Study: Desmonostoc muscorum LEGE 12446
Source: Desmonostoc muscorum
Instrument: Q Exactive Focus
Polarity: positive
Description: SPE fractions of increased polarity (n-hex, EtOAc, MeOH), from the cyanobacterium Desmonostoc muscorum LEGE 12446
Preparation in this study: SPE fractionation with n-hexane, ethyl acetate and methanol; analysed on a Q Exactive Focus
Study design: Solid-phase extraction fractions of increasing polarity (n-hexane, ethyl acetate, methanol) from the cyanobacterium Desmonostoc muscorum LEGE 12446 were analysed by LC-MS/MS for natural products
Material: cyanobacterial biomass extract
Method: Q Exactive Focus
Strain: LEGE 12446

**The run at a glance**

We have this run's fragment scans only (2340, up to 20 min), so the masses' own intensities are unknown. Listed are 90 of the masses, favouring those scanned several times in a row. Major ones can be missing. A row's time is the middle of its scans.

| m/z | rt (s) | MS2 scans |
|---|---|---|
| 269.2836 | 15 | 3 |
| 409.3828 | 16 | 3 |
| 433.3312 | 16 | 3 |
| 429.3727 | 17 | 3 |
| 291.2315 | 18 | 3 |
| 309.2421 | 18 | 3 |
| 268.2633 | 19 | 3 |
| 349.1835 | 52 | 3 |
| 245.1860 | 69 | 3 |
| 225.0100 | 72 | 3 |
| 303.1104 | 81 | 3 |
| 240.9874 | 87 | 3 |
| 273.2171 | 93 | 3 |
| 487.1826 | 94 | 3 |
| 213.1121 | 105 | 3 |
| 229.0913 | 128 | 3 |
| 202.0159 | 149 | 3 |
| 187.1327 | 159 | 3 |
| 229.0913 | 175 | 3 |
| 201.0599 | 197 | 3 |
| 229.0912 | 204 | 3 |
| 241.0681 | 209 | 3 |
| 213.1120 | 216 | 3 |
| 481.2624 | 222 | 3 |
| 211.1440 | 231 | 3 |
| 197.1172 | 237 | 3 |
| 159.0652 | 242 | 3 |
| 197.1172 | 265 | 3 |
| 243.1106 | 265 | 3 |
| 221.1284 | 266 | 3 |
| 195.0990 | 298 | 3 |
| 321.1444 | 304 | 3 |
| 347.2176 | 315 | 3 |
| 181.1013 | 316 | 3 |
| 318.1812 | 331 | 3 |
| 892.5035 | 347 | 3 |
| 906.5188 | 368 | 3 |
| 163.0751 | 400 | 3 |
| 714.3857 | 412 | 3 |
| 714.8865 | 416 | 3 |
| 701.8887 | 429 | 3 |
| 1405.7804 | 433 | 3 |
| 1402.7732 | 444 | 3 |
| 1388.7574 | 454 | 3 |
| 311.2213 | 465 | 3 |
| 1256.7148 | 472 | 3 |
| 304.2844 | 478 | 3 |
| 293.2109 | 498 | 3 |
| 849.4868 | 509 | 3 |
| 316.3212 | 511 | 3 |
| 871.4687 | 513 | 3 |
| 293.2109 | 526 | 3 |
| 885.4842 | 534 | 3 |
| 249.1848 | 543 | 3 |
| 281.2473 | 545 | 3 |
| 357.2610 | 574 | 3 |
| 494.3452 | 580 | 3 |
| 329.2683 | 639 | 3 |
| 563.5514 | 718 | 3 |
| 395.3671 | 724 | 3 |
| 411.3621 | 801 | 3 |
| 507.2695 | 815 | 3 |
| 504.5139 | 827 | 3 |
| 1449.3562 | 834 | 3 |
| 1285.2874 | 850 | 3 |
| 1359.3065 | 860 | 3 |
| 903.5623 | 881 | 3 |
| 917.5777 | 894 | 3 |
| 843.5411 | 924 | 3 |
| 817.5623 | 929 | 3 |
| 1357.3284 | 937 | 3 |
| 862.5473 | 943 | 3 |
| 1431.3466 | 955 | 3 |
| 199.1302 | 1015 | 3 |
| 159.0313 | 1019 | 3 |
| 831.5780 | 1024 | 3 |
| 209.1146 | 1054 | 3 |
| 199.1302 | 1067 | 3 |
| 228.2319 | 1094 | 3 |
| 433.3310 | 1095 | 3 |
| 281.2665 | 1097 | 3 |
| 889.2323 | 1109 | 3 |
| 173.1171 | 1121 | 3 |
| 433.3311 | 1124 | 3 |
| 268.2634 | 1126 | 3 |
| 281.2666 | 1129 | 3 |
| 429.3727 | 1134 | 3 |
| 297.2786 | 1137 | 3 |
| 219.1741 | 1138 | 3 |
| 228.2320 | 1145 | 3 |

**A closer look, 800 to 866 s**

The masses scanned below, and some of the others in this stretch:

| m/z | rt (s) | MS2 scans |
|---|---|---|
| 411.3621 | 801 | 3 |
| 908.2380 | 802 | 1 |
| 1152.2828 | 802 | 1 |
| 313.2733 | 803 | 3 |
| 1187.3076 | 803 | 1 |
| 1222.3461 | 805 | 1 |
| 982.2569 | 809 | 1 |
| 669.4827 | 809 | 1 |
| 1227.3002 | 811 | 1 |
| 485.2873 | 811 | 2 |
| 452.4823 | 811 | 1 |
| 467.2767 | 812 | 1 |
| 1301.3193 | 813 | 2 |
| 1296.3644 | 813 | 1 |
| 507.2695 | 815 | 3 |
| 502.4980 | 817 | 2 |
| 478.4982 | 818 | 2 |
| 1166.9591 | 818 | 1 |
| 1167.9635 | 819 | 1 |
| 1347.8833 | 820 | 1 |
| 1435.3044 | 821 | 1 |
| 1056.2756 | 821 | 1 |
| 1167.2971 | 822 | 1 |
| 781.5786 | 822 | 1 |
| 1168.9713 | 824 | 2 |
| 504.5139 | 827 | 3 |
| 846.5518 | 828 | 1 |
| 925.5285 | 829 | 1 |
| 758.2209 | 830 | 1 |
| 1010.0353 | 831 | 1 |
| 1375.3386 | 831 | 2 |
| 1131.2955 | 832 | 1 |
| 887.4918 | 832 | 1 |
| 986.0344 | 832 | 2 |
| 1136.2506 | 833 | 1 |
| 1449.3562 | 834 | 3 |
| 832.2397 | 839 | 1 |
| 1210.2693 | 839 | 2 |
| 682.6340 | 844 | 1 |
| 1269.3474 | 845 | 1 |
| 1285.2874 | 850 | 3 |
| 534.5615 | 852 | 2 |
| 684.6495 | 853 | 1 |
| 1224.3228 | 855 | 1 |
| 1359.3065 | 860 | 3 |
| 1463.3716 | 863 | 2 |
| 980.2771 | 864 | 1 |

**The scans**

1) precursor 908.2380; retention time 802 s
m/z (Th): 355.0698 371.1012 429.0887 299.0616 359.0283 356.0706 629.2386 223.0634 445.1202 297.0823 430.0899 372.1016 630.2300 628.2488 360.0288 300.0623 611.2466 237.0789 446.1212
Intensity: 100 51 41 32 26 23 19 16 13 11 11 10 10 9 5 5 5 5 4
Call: Reads as siloxane background ion. (p = 0.95)

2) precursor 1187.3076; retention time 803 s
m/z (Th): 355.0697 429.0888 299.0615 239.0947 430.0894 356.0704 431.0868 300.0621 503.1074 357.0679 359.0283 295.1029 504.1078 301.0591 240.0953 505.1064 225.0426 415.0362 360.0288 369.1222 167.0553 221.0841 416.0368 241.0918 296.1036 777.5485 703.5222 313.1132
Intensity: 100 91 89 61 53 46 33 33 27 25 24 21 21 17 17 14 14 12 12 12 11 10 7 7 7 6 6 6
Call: Reads as siloxane background ion. (p = 0.95)

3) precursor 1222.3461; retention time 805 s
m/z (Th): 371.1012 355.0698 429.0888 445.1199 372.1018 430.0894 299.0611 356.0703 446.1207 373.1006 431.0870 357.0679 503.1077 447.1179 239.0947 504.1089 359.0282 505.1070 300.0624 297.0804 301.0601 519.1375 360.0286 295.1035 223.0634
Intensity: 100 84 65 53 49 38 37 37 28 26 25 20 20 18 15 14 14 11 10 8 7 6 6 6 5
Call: Reads as siloxane background ion. (p = 0.95)

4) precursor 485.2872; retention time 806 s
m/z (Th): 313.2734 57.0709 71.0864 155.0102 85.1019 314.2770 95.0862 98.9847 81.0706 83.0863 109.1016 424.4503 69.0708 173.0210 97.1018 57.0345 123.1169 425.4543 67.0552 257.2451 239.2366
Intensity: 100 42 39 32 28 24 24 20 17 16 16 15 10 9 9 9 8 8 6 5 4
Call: Composition C22H46O9P+; not identified further. (p = 0.99). Class: Glycerophospholipids.
Peak formulas, by exact mass:
- 57.0345 = C3H5O+
- 57.0709 = C4H9+
- 67.0552 = C5H7+
- 69.0708 = C5H9+
- 71.0864 = C5H11+
- 81.0706 = C6H9+
- 83.0863 = C6H11+
- 85.1019 = C6H13+
- 95.0862 = C7H11+
- 97.1018 = C7H13+
- 98.9847 = H4O4P+
- 109.1016 = C8H13+
- 123.1169 = C9H15+
- 173.0210 = C3H10O6P+

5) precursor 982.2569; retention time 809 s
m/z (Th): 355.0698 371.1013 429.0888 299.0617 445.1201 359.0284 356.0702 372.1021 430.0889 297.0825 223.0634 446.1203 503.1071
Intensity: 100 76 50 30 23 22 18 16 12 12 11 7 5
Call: Reads as siloxane background ion. (p = 0.95)

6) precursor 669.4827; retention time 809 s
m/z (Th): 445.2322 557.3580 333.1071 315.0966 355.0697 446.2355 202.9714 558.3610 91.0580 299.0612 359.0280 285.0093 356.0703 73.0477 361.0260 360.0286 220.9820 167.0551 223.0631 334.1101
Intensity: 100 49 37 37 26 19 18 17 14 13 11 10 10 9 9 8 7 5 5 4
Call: Tentative composition C36H71NaO7P+.

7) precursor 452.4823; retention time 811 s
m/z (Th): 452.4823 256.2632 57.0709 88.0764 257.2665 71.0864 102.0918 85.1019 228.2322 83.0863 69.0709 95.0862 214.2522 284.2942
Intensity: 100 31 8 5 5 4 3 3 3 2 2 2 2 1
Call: Low-mass fragments fit 102.0918 C5H12NO+, 95.0862 C7H11+, 88.0764 C4H10NO+, 85.1019 C6H13+, 83.0863 C6H11+, 71.0864 C5H11+. No confident formula. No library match.

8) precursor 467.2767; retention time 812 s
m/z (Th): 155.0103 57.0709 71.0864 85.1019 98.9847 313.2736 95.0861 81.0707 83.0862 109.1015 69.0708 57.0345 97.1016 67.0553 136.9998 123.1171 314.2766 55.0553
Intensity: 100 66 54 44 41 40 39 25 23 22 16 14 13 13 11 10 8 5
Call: Tentative composition C22H44O8P+. (p = 0.68).
Peak formulas, by exact mass:
- 55.0553 = C4H7+
- 57.0345 = C3H5O+
- 57.0709 = C4H9+
- 67.0553 = C5H7+
- 69.0708 = C5H9+
- 71.0864 = C5H11+
- 81.0707 = C6H9+
- 83.0862 = C6H11+
- 85.1019 = C6H13+
- 95.0861 = C7H11+
- 97.1016 = C7H13+
- 98.9847 = H4O4P+
- 109.1015 = C8H13+
- 123.1171 = C9H15+
- 136.9998 = C3H6O4P+

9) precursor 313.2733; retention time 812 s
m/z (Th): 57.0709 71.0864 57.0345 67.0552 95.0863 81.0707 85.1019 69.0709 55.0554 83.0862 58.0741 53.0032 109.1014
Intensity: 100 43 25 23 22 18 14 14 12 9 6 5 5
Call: Probably MG 16:0, C19H38O4, as [M+H-H2O]+. (p = 0.88).
Peak formulas, by exact mass:
- 53.0032 = C3HO+
- 55.0554 = C4H7+
- 57.0345 = C3H5O+
- 57.0709 = C4H9+
- 67.0552 = C5H7+
- 69.0709 = C5H9+
- 71.0864 = C5H11+
- 81.0707 = C6H9+
- 83.0862 = C6H11+
- 85.1019 = C6H13+
- 95.0863 = C7H11+
- 109.1014 = C8H13+

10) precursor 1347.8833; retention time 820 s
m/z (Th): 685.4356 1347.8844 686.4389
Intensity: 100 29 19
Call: Tentative composition C84H126NaO8P2+. Another ion of the same compound would help confirm this. Some main peaks are unassigned, so the spectrum may be mixed.

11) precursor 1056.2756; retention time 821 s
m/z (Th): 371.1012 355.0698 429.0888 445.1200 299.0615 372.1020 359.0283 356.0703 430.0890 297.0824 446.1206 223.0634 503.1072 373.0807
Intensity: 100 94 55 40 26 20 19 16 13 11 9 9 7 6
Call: Reads as siloxane background ion. (p = 0.95)

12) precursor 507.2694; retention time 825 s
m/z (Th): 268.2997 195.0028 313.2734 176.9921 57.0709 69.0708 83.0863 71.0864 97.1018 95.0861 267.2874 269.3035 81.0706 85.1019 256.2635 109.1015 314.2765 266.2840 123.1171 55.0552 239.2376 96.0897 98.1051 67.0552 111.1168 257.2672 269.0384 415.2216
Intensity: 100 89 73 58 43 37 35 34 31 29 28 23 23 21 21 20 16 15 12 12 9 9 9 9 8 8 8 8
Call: Composition C22H45NaO9P+; not identified further.

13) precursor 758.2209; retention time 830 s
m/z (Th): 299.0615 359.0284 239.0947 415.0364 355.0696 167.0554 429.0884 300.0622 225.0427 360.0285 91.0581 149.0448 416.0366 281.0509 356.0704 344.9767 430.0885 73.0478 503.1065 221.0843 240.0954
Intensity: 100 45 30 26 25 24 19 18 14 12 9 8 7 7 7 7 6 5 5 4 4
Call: Reads as siloxane background ion. (p = 0.95)

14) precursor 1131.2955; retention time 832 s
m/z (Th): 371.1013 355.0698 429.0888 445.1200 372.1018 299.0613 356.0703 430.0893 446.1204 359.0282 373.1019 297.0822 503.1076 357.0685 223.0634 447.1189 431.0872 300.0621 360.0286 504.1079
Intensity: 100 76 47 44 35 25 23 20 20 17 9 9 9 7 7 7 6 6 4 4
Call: Reads as siloxane background ion. (p = 0.95)

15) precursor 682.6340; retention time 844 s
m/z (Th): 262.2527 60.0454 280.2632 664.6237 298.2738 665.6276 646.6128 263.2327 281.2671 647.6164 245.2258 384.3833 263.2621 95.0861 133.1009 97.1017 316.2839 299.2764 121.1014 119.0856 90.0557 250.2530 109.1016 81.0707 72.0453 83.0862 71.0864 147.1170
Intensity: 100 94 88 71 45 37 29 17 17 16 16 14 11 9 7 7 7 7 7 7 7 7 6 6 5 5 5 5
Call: Low-mass fragments fit 121.1014 C9H13+, 109.1016 C8H13+, 97.1017 C7H13+, 95.0861 C7H11+, 90.0557 C3H8NO2+, 83.0862 C6H11+, 81.0707 C6H9+, 72.0453 C3H6NO+, 71.0864 C5H11+. No confident formula. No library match.

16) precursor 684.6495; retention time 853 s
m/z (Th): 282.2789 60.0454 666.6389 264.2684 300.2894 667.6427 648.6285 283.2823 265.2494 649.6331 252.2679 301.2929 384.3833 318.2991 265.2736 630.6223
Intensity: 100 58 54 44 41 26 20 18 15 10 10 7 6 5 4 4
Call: Tentative composition C42H86NO5+. The call may need more than this one scan.

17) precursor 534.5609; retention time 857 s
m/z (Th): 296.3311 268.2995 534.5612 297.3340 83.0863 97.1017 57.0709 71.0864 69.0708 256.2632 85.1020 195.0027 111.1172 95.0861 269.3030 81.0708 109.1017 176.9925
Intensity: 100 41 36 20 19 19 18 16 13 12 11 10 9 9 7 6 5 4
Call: Composition C36H72NO+; not identified further.

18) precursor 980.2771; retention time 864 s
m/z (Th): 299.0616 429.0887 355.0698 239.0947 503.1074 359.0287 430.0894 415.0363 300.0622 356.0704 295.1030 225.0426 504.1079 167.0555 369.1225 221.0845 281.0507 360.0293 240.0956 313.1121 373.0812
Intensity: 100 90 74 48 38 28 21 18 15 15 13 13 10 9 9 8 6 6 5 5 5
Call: Reads as siloxane background ion. (p = 0.95)

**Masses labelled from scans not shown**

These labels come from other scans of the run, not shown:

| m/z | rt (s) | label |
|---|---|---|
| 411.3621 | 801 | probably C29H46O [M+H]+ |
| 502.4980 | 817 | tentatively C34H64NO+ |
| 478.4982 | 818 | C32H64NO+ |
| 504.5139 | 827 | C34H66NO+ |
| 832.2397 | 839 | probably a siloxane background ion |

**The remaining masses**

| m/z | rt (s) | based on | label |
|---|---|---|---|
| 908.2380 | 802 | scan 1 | probably a siloxane background ion |
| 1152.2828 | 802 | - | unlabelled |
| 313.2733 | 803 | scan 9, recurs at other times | likely MG 16:0, C19H38O4 [M+H-H2O]+ (perhaps background, or a peak's tail) |
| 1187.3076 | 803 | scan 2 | probably a siloxane background ion |
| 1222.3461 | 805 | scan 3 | probably a siloxane background ion |
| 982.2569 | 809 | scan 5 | probably a siloxane background ion |
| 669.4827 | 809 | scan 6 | tentatively C36H71NaO7P+ |
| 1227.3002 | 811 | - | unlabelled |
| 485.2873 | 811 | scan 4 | C22H46O9P+ |
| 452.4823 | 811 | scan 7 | unlabelled |
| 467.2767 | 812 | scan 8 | tentatively C22H44O8P+ |
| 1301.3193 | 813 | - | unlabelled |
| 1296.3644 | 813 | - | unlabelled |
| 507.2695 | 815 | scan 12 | probably C22H45NaO9P+ |
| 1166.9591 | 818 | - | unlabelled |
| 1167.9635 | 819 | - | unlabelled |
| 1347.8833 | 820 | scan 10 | tentatively C84H126NaO8P2+ (the spectrum may be mixed) |
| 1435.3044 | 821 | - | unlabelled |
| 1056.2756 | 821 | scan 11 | probably a siloxane background ion |
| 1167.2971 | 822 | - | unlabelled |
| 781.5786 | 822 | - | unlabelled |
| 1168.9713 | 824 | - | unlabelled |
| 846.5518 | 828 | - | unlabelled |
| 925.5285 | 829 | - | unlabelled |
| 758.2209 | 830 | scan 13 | probably a siloxane background ion |
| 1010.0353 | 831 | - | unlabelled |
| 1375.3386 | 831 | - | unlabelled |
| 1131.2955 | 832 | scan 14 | probably a siloxane background ion |
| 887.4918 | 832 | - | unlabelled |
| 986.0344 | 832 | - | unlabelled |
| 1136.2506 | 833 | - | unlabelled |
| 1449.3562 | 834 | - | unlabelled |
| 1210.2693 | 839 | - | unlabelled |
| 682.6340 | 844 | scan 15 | unlabelled |
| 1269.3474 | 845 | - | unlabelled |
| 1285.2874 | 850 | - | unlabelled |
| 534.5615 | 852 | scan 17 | probably C36H72NO+ |
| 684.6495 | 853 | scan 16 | tentatively C42H86NO5+ |
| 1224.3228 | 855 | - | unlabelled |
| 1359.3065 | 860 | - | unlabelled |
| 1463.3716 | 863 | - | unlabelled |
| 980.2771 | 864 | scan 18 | probably a siloxane background ion |